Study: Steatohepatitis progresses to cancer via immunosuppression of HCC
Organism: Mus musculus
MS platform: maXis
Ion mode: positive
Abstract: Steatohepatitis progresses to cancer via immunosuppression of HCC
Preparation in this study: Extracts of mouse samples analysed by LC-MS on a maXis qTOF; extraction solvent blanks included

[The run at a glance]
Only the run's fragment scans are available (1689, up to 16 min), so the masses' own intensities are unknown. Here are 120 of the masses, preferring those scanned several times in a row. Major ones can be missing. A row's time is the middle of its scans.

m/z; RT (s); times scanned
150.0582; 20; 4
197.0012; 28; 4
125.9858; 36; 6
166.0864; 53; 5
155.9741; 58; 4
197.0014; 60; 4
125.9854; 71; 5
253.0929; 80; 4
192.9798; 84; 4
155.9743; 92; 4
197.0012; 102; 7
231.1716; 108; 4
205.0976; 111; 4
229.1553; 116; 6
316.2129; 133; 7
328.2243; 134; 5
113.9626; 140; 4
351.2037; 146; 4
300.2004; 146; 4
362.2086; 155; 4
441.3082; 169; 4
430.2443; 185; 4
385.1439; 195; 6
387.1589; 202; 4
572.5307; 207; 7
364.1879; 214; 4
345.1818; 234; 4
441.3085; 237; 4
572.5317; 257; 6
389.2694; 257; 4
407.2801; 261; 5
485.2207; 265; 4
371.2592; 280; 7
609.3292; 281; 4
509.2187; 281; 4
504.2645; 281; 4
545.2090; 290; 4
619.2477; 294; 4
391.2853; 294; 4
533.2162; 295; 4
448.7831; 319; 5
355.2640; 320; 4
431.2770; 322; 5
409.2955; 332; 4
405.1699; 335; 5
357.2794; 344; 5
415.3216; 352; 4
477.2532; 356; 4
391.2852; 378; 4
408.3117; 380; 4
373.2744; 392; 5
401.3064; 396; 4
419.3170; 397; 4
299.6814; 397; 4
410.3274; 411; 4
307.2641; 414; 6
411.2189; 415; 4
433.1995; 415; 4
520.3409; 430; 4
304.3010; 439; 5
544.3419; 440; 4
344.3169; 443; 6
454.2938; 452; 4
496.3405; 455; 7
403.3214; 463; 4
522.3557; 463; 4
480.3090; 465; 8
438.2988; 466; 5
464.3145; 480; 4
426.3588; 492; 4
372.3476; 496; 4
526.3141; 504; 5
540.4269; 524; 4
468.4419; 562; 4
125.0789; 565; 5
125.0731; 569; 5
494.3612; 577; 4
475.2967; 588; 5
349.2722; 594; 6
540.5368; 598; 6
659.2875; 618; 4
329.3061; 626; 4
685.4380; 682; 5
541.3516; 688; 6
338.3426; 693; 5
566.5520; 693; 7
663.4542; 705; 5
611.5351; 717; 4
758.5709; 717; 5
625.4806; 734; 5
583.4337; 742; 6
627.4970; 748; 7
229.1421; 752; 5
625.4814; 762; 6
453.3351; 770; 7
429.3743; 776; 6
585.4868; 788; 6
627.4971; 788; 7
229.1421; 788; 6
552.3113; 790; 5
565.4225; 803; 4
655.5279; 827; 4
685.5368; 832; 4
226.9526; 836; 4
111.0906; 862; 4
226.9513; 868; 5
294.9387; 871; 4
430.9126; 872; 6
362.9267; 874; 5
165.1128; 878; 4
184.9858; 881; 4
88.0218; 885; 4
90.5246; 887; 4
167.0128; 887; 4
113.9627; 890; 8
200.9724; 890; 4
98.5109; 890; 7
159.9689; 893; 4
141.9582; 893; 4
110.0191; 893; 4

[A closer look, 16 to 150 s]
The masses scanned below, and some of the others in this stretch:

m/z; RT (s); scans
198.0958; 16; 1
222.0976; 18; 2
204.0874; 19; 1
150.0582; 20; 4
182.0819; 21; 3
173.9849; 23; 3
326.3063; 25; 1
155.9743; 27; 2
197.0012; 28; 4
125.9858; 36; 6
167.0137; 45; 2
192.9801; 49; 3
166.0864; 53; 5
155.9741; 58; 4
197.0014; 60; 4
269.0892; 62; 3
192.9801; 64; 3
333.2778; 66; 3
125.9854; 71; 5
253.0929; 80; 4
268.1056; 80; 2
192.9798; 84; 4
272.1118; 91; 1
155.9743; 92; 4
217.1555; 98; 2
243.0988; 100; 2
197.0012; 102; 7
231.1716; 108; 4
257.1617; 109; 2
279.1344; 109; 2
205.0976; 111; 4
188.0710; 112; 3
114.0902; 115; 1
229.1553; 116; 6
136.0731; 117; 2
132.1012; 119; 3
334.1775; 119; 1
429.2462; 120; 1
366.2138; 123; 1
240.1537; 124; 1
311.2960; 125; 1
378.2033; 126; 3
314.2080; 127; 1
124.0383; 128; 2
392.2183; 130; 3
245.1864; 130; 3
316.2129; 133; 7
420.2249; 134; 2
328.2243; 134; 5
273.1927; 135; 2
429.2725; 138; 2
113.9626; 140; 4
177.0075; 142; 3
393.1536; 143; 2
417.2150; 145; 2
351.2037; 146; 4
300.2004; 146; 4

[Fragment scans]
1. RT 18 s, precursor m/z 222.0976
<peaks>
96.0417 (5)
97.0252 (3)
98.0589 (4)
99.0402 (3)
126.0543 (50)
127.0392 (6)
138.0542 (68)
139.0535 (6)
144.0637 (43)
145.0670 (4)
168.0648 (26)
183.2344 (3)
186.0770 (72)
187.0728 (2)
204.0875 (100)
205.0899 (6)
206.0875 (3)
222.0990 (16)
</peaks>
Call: Neutral formula C8H15NO6 ([M+H]+); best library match N-acetylglucosamine, SMILES CC(O)=NC1C(O)OC(CO)C(O)C1O. Could also be N-Acetyl-D-Mannosamine (CC(O)=NC(C=O)C(O)C(O)C(O)CO).
Assigned peaks:
m/z 98.0589 C5H8NO+ (C3H8O5 lost)
m/z 126.0543 C6H8NO2+
m/z 138.0542 C7H8NO2+
m/z 144.0637 C6H10NO3+ (C2H6O3 lost)
m/z 168.0648 C8H10NO3+ (3 H2O lost)
m/z 186.0770 C8H12NO4+ (2 H2O lost)
m/z 204.0875 C8H14NO5+ (H2O lost)
m/z 222.0990 precursor

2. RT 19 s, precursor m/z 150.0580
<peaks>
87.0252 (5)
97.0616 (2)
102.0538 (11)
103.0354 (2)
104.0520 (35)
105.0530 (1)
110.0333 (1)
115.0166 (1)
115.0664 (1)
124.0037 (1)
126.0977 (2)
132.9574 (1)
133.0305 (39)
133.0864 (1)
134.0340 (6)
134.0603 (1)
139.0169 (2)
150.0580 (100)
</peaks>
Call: Best structure, with high confidence: Methionine, CSCCC(N)C(=O)O (C5H11NO2S, [M+H]+). Class: Carboxylic acids and derivatives.
Candidates for C5H11NO2S [M+H]+, with the chance of each:
Methionine, CSCCC(N)C(=O)O: 0.90
none of these: 0.10
Assigned peaks:
m/z 87.0252 C4H7S+ (CH5NO2 lost)
m/z 102.0538 C4H8NO2+ (CH4S lost)
m/z 104.0520 C4H10NS+ (CH2O2 lost)
m/z 133.0305 C5H9O2S+ (NH3 lost)
m/z 150.0580 precursor

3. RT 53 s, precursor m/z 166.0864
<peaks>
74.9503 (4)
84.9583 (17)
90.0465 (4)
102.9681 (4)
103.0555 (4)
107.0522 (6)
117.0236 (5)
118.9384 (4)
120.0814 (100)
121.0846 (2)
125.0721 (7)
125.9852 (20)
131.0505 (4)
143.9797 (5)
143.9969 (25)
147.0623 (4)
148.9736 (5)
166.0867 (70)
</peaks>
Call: Best structure, with high confidence: Phenylalanine, NC(Cc1ccccc1)C(=O)O (C9H11NO2, [M+H]+). Class: Carboxylic acids and derivatives.
Candidates for C9H11NO2 [M+H]+, with the chance of each:
Phenylalanine, NC(Cc1ccccc1)C(=O)O: 0.96
none of these: 0.04
Assigned peaks:
m/z 103.0555 C8H7+ (CH5NO2 lost)
m/z 120.0814 C8H10N+ phenylalanine immonium
m/z 131.0505 C9H7O+ (H2O + NH3 lost)
m/z 166.0867 precursor

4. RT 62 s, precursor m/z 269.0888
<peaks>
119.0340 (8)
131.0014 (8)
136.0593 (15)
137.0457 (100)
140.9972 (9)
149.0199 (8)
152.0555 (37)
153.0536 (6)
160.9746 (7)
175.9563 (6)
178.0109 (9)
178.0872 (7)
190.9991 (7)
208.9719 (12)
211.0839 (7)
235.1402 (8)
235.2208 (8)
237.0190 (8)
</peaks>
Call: Ion C10H13N4O5+, likely [M+H]+ of C10H12N4O5; structure open.
Candidates for C10H12N4O5 [M+H]+, with the chance of each:
Allopurinol riboside, OCC1OC(n2ncc3c(O)ncnc32)C(O)C1O: 0.26
none of these: 0.74
Assigned peaks:
m/z 136.0593 C4H10NO4+ (C6H3N3O lost)
m/z 137.0457 C5H5N4O+ (C5H8O4 lost)
m/z 149.0199 C3H5N2O5+ (C7H8N2 lost)
m/z 152.0555 C4H10NO5+ (C6H3N3 lost)
m/z 153.0536 C8H9O3+ (C2H4N4O2 lost)

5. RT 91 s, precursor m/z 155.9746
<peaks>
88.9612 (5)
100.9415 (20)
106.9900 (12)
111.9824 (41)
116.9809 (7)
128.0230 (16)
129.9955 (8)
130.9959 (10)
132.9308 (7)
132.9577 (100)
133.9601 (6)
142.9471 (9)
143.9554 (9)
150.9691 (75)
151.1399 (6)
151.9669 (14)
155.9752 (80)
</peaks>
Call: Likely inorganic or metal-containing ion.

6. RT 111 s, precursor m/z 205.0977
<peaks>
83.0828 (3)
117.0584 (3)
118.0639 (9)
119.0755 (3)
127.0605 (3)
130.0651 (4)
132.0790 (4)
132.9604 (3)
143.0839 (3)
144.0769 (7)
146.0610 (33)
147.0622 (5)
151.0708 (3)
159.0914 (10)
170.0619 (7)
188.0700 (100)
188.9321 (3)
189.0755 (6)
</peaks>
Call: Level 3: C11H12N2O2 | [M+H]+ | Tryptophan or isomer | NC(Cc1c[nH]c2ccccc12)C(=O)O Ambiguous: O=C(O)CNCc1c[nH]c2ccccc12 fits too.
Assigned peaks:
m/z 118.0639 C8H8N+ (C3H5NO2 lost)
m/z 130.0651 C9H8N+ (C2H5NO2 lost)
m/z 132.0790 C9H10N+ (C2H3NO2 lost)
m/z 146.0610 C9H8NO+ (C2H5NO lost)
m/z 159.0914 C10H11N2+ (CH2O2 lost)
m/z 188.0700 C11H10NO2+ (NH3 lost)

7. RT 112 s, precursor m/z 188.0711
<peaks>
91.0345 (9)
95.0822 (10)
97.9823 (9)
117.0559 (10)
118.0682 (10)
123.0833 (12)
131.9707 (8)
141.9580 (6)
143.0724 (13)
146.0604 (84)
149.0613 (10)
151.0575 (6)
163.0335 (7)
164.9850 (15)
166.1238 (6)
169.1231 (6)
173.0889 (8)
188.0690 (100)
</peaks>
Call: Comes out with scan 6, and together they fit one molecule, C11H12N2O2, as [M+H]+ there and [M+H-NH3]+ here. So this ion is probably C11H10NO2+.
Assigned peaks:
m/z 146.0604 C9H8NO+ (C2H2O lost)
m/z 188.0690 precursor

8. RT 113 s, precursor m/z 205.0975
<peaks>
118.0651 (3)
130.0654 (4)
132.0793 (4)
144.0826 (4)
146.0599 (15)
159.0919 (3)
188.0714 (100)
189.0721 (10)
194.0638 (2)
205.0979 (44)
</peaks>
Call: C11H12N2O2, seen as [M+H]+. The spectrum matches Tryptophan, NC(Cc1c[nH]c2ccccc12)C(=O)O (MSI level 2). Alternative with the same formula: O=C(O)CNCc1c[nH]c2ccccc12.
Assigned peaks:
m/z 118.0651 C8H8N+ (C3H5NO2 lost)
m/z 132.0793 C9H10N+ (C2H3NO2 lost)
m/z 146.0599 C9H8NO+ (C2H5NO lost)
m/z 159.0919 C10H11N2+ (CH2O2 lost)
m/z 188.0714 C11H10NO2+ (NH3 lost)
m/z 205.0979 precursor

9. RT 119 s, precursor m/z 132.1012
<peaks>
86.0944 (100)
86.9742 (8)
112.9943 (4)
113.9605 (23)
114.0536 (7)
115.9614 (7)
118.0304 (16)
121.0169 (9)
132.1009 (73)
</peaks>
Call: Ion formula probably C6H14NO2+.

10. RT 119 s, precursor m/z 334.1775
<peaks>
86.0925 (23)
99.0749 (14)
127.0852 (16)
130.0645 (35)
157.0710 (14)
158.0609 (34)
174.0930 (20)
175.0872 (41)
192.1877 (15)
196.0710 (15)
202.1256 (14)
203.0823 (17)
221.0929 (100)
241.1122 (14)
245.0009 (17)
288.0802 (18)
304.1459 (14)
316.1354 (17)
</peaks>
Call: Ion C17H24N3O4+, likely [M+H]+ of C17H23N3O4; structure open. A better scan would help confirm this.
Assigned peaks:
m/z 127.0852 C6H11N2O+
m/z 130.0645 C9H8N+
m/z 158.0609 C10H8NO+ (C7H16N2O3 lost)
m/z 174.0930 C11H12NO+ (C6H12N2O3 lost)
m/z 175.0872 C10H11N2O+ (C7H13NO3 lost)
m/z 196.0710 C8H10N3O3+ (C9H14O lost)
m/z 203.0823 C11H11N2O2+ (C6H13NO2 lost)
m/z 221.0929 C11H13N2O3+ (C6H11NO lost)

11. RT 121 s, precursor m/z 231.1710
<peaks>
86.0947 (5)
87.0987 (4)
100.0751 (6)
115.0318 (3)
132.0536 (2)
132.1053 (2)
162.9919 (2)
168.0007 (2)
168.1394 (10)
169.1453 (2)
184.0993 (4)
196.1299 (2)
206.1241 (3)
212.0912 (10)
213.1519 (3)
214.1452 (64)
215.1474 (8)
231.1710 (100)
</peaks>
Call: Ion C11H23N2O3+, likely [M+H]+ of C11H22N2O3; structure open. Class: Carboxylic acids and derivatives. A better scan would help confirm this.
Candidates for C11H22N2O3 [M+H]+, with the chance of each:
2-(5-aminopentanoylamino)-4-methylpentanoic acid, CC(C)CC(NC(=O)CCCCN)C(=O)O: 0.32
2-(5-aminopentanoylamino)-3-methylpentanoic acid, CCC(C)C(NC(=O)CCCCN)C(=O)O (in silico): 0.03
none of these: 0.65
Assigned peaks:
m/z 86.0947 C5H12N+ (C6H11NO3 lost)
m/z 100.0751 C5H10NO+ (C6H13NO2 lost)
m/z 168.1394 C10H18NO+ (CH5NO2 lost)
m/z 214.1452 C11H20NO3+ (NH3 lost)
m/z 231.1710 precursor

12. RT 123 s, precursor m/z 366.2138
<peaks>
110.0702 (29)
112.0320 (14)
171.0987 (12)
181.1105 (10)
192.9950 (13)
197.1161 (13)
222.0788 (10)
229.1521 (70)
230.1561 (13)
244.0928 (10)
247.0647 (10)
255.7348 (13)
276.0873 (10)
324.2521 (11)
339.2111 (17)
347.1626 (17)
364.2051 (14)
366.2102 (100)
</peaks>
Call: Ion formula probably C17H28N5O4+. A better scan would help confirm this.

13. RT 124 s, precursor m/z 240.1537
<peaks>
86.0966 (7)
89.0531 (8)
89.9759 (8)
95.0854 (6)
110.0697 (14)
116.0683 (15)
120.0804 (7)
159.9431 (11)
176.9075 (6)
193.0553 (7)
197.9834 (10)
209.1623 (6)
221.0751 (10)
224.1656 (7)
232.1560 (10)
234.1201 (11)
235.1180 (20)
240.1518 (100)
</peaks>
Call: By mass alone: 86.0966 C5H12N+. Possible markers: 86.0966 (leucine or isoleucine immonium).

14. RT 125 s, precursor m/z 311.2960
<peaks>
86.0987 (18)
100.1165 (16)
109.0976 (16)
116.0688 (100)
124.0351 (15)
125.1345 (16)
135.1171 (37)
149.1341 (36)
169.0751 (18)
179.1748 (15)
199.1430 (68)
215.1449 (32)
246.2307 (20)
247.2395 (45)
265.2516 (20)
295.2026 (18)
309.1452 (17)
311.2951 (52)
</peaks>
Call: The ion is C20H39O2+. A better scan would help confirm this. Much of the strong signal is not assigned to this ion.

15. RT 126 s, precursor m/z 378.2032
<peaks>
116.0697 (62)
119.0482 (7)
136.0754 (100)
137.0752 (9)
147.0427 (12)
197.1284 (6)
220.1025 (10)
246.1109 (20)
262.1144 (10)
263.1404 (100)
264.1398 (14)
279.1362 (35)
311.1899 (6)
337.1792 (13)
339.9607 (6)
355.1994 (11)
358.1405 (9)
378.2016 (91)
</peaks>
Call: [M+H]+ of C19H27N3O5; a weak lead is Val-Tyr-Pro, CC(C)C(N)C(=O)NC(Cc1ccc(O)cc1)C(=O)N1CCCC1C(=O)O or something close to it.
Candidates for C19H27N3O5 [M+H]+, with the chance of each:
Val-Tyr-Pro, CC(C)C(N)C(=O)NC(Cc1ccc(O)cc1)C(=O)N1CCCC1C(=O)O: 0.13
NCCCCC(=O)NC(Cc1ccc(O)cc1)C(=O)N1CCCC1C(=O)O (in silico): 0.11
Tyr-Val-Pro, CC(C)C(NC(=O)C(N)Cc1ccc(O)cc1)C(=O)N1CCCC1C(=O)O: 0.07
none of these: 0.69
Assigned peaks:
m/z 116.0697 C5H10NO2+
m/z 119.0482 C8H7O+
m/z 136.0754 C8H10NO+
m/z 197.1284 C10H17N2O2+ (C9H11NO3 lost)
m/z 246.1109 C14H16NO3+ (C5H12N2O2 lost)
m/z 263.1404 C14H19N2O3+ (C5H9NO2 lost)
m/z 264.1398 C18H18NO+
m/z 378.2016 precursor

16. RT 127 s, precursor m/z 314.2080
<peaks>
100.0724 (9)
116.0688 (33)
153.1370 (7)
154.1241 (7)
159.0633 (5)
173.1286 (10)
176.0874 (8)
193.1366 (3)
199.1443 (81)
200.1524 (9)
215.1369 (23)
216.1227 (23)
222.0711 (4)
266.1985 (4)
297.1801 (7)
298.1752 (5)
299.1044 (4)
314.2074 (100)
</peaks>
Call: Ion formula probably C15H28N3O4+. A better scan would help confirm this.
Assigned peaks:
m/z 116.0688 C5H10NO2+ (C10H18N2O2 lost)
m/z 153.1370 C9H17N2+ (C6H11NO4 lost)
m/z 154.1241 C9H16NO+ (C6H12N2O3 lost)
m/z 173.1286 C8H17N2O2+ (C7H11NO2 lost)
m/z 199.1443 C10H19N2O2+ (C5H9NO2 lost)
m/z 215.1369 C10H19N2O3+ (C5H9NO lost)
m/z 216.1227 C10H18NO4+ (C5H10N2 lost)
m/z 297.1801 C15H25N2O4+ (NH3 lost)
m/z 298.1752 C14H24N3O4+ (CH4 lost)
m/z 314.2074 precursor

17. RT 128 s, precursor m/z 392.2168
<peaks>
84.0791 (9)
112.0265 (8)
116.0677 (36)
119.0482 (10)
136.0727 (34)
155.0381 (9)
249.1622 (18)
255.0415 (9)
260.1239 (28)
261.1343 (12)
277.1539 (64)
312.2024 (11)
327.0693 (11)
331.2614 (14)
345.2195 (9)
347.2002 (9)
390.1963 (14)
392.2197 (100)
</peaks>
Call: Ion C20H30N3O5+, likely [M+H]+ of C20H29N3O5; structure open. A better scan would help confirm this.
Candidates for C20H29N3O5 [M+H]+, with the chance of each:
Leu-Tyr-Pro, CC(C)CC(N)C(=O)NC(Cc1ccc(O)cc1)C(=O)N1CCCC1C(=O)O: 0.11
Tyr-Leu-Pro, CC(C)CC(NC(=O)C(N)Cc1ccc(O)cc1)C(=O)N1CCCC1C(=O)O: 0.10
Tyr-Ile-Pro, CCC(C)C(NC(=O)C(N)Cc1ccc(O)cc1)C(=O)N1CCCC1C(=O)O: 0.09
Ile-Tyr-Pro, CCC(C)C(N)C(=O)NC(Cc1ccc(O)cc1)C(=O)N1CCCC1C(=O)O: 0.07
none of these: 0.63
Assigned peaks:
m/z 84.0791 C5H10N+
m/z 119.0482 C8H7O+
m/z 260.1239 C10H18N3O5+ (C10H12 lost)
m/z 277.1539 C15H21N2O3+ (C5H9NO2 lost)
m/z 392.2197 precursor

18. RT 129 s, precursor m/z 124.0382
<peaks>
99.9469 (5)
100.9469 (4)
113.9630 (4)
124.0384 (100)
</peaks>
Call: Ion formula probably C6H6NO2+. A better scan would help confirm this.

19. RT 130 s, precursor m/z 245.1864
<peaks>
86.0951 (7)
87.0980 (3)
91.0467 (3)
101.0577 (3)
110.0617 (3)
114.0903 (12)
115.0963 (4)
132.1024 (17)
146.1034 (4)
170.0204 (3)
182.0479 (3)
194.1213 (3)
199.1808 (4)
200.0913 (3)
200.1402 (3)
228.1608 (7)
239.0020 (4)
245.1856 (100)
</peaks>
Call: Ion C12H25N2O3+, likely [M+H]+ of C12H24N2O3; structure open.

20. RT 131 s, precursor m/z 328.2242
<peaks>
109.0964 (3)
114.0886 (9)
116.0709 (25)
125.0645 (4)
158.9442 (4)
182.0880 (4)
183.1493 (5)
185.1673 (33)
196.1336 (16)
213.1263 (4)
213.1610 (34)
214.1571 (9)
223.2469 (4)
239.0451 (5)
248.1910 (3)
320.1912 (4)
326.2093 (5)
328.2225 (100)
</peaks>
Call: Ion C16H30N3O4+, likely [M+H]+ of C16H29N3O4; structure open. A better scan would help confirm this.
Candidates for C16H29N3O4 [M+H]+, with the chance of each:
Ile-Val-Pro, CCC(C)C(N)C(=O)NC(C(=O)N1CCCC1C(=O)O)C(C)C: 0.11
Val-Leu-Pro, CC(C)CC(NC(=O)C(N)C(C)C)C(=O)N1CCCC1C(=O)O: 0.11
Val-Ile-Pro, CCC(C)C(NC(=O)C(N)C(C)C)C(=O)N1CCCC1C(=O)O: 0.11
Leu-Val-Pro, CC(C)CC(N)C(=O)NC(C(=O)N1CCCC1C(=O)O)C(C)C: 0.09
none of these: 0.58
Assigned peaks:
m/z 116.0709 C5H10NO2+
m/z 183.1493 C10H19N2O+ (C6H11NO3 lost)
m/z 196.1336 C11H18NO2+ (C5H12N2O2 lost)
m/z 213.1263 C15H17O+
m/z 213.1610 C11H21N2O2+ (C5H9NO2 lost)
m/z 328.2225 precursor

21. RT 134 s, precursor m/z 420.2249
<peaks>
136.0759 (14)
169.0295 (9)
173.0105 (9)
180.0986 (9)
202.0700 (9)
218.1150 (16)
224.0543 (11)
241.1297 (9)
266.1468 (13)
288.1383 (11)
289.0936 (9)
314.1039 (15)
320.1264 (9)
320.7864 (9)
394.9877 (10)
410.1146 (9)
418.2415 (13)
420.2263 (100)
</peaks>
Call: Ion C20H30N5O5+, likely [M+H]+ of C20H29N5O5; structure open. A better scan would help confirm this.
Candidates for C20H29N5O5 [M+H]+, with the chance of each:
NC(N)=NCCCCC(=O)NC(Cc1ccc(O)cc1)C(=O)N1CCCC1C(=O)O (in silico): 0.16
none of these: 0.84
Assigned peaks:
m/z 136.0759 C8H10NO+
m/z 180.0986 C5H14N3O4+
m/z 241.1297 C10H17N4O3+ (C10H13NO2 lost)
m/z 289.0936 C13H13N4O4+ (C7H17NO lost)
m/z 420.2263 precursor

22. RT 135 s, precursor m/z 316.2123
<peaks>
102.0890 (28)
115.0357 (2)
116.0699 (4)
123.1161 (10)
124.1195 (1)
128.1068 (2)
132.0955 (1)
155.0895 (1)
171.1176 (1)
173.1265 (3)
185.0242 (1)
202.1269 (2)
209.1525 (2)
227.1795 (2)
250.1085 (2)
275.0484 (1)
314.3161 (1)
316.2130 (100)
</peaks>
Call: The ion is C16H30NO5+. A better scan would help confirm this.

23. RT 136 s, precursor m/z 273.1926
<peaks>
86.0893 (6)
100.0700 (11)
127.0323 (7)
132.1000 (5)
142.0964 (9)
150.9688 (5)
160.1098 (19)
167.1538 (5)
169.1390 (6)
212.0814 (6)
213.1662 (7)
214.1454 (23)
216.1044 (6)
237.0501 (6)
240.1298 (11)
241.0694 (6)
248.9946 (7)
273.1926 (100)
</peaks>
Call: The ion is C12H25N4O3+. A better scan would help confirm this.

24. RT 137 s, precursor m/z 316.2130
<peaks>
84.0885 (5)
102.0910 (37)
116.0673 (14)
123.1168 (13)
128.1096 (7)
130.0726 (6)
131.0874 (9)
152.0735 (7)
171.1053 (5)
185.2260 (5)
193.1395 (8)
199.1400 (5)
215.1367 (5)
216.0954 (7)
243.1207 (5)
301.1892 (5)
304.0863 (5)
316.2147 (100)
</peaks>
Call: The ion is C16H30NO5+. A better scan would help confirm this.

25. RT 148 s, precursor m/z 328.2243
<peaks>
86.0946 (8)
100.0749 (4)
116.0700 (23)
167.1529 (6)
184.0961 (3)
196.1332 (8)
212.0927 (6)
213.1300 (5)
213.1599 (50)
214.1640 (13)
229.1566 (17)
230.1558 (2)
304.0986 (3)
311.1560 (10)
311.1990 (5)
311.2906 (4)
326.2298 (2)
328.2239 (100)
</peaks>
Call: Ion C16H30N3O4+, likely [M+H]+ of C16H29N3O4; structure open.
Assigned peaks:
m/z 100.0749 C5H10NO+
m/z 116.0700 C5H10NO2+
m/z 167.1529 C10H19N2+ (C6H11NO4 lost)
m/z 184.0961 C9H14NO3+ (C7H16N2O lost)
m/z 196.1332 C11H18NO2+ (C5H12N2O2 lost)
m/z 212.0927 C10H14NO4+ (C6H16N2 lost)
m/z 213.1599 C11H21N2O2+ (C5H9NO2 lost)
m/z 230.1558 C15H20NO+
m/z 311.1990 C16H27N2O4+ (NH3 lost)
m/z 328.2239 precursor

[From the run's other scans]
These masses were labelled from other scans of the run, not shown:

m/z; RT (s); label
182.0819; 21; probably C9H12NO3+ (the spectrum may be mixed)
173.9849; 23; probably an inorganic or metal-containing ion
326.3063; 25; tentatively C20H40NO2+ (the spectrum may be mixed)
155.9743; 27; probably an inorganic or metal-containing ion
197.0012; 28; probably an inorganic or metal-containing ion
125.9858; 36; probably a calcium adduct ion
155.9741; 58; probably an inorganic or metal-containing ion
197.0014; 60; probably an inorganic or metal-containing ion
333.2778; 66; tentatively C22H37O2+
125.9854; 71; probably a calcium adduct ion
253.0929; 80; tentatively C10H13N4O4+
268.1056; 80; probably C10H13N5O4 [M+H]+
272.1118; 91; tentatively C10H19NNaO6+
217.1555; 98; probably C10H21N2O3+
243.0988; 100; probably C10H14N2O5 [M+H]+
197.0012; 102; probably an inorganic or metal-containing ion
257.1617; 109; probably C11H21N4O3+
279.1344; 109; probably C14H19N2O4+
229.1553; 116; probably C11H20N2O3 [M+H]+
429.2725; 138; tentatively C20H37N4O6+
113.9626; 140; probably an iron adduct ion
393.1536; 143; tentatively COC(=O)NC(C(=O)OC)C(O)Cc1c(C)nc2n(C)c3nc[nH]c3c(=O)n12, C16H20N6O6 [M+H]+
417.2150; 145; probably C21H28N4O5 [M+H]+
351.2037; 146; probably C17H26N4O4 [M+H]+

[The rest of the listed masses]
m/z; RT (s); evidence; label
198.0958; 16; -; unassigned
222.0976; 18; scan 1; putatively N-acetylglucosamine or an isomer, C8H15NO6 [M+H]+
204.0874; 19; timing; probably [M+H-H2O]+ of the molecule that gives 222.0976 (putatively N-acetylglucosamine or an isomer)
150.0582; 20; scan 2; Methionine, C5H11NO2S [M+H]+
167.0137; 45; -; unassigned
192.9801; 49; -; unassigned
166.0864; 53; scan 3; Phenylalanine, C9H11NO2 [M+H]+
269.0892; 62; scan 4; probably C10H12N4O5 [M+H]+
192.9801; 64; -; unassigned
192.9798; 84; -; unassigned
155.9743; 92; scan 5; probably an inorganic or metal-containing ion
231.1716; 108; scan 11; probably C11H22N2O3 [M+H]+
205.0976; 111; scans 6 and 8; putatively Tryptophan or an isomer, C11H12N2O2 [M+H]+
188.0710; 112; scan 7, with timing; probably [M+H-NH3]+ of the molecule that gives 205.0976 (putatively Tryptophan or an isomer)
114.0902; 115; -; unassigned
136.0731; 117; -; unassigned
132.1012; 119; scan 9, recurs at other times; tentatively C6H14NO2+ (perhaps background, or a peak's tail)
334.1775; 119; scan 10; probably C17H23N3O4 [M+H]+
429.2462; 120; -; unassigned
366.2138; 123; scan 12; tentatively C17H28N5O4+
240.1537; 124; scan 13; unassigned
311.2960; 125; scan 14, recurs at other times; probably C20H39O2+ (the spectrum may be mixed) (perhaps background, or a peak's tail)
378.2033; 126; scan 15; tentatively Val-Tyr-Pro or an isomer, C19H27N3O5 [M+H]+
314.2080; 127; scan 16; tentatively C15H28N3O4+
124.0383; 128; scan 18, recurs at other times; tentatively C6H6NO2+ (perhaps background, or a peak's tail)
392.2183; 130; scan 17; probably C20H29N3O5 [M+H]+
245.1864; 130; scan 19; probably C12H24N2O3 [M+H]+
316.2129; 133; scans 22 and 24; probably C16H30NO5+
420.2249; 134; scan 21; probably C20H29N5O5 [M+H]+
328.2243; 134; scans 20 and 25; probably C16H29N3O4 [M+H]+
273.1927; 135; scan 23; probably C12H25N4O3+
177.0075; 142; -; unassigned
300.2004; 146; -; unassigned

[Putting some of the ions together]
- At 18 s, 2 masses probably come from one molecule, putatively N-acetylglucosamine or an isomer (C8H15NO6): 222.0976 [M+H]+ and 204.0874 [M+H-H2O]+.
- At 111 s, 2 masses probably come from one molecule, putatively Tryptophan or an isomer (C11H12N2O2): 205.0976 [M+H]+ and 188.0710 [M+H-NH3]+.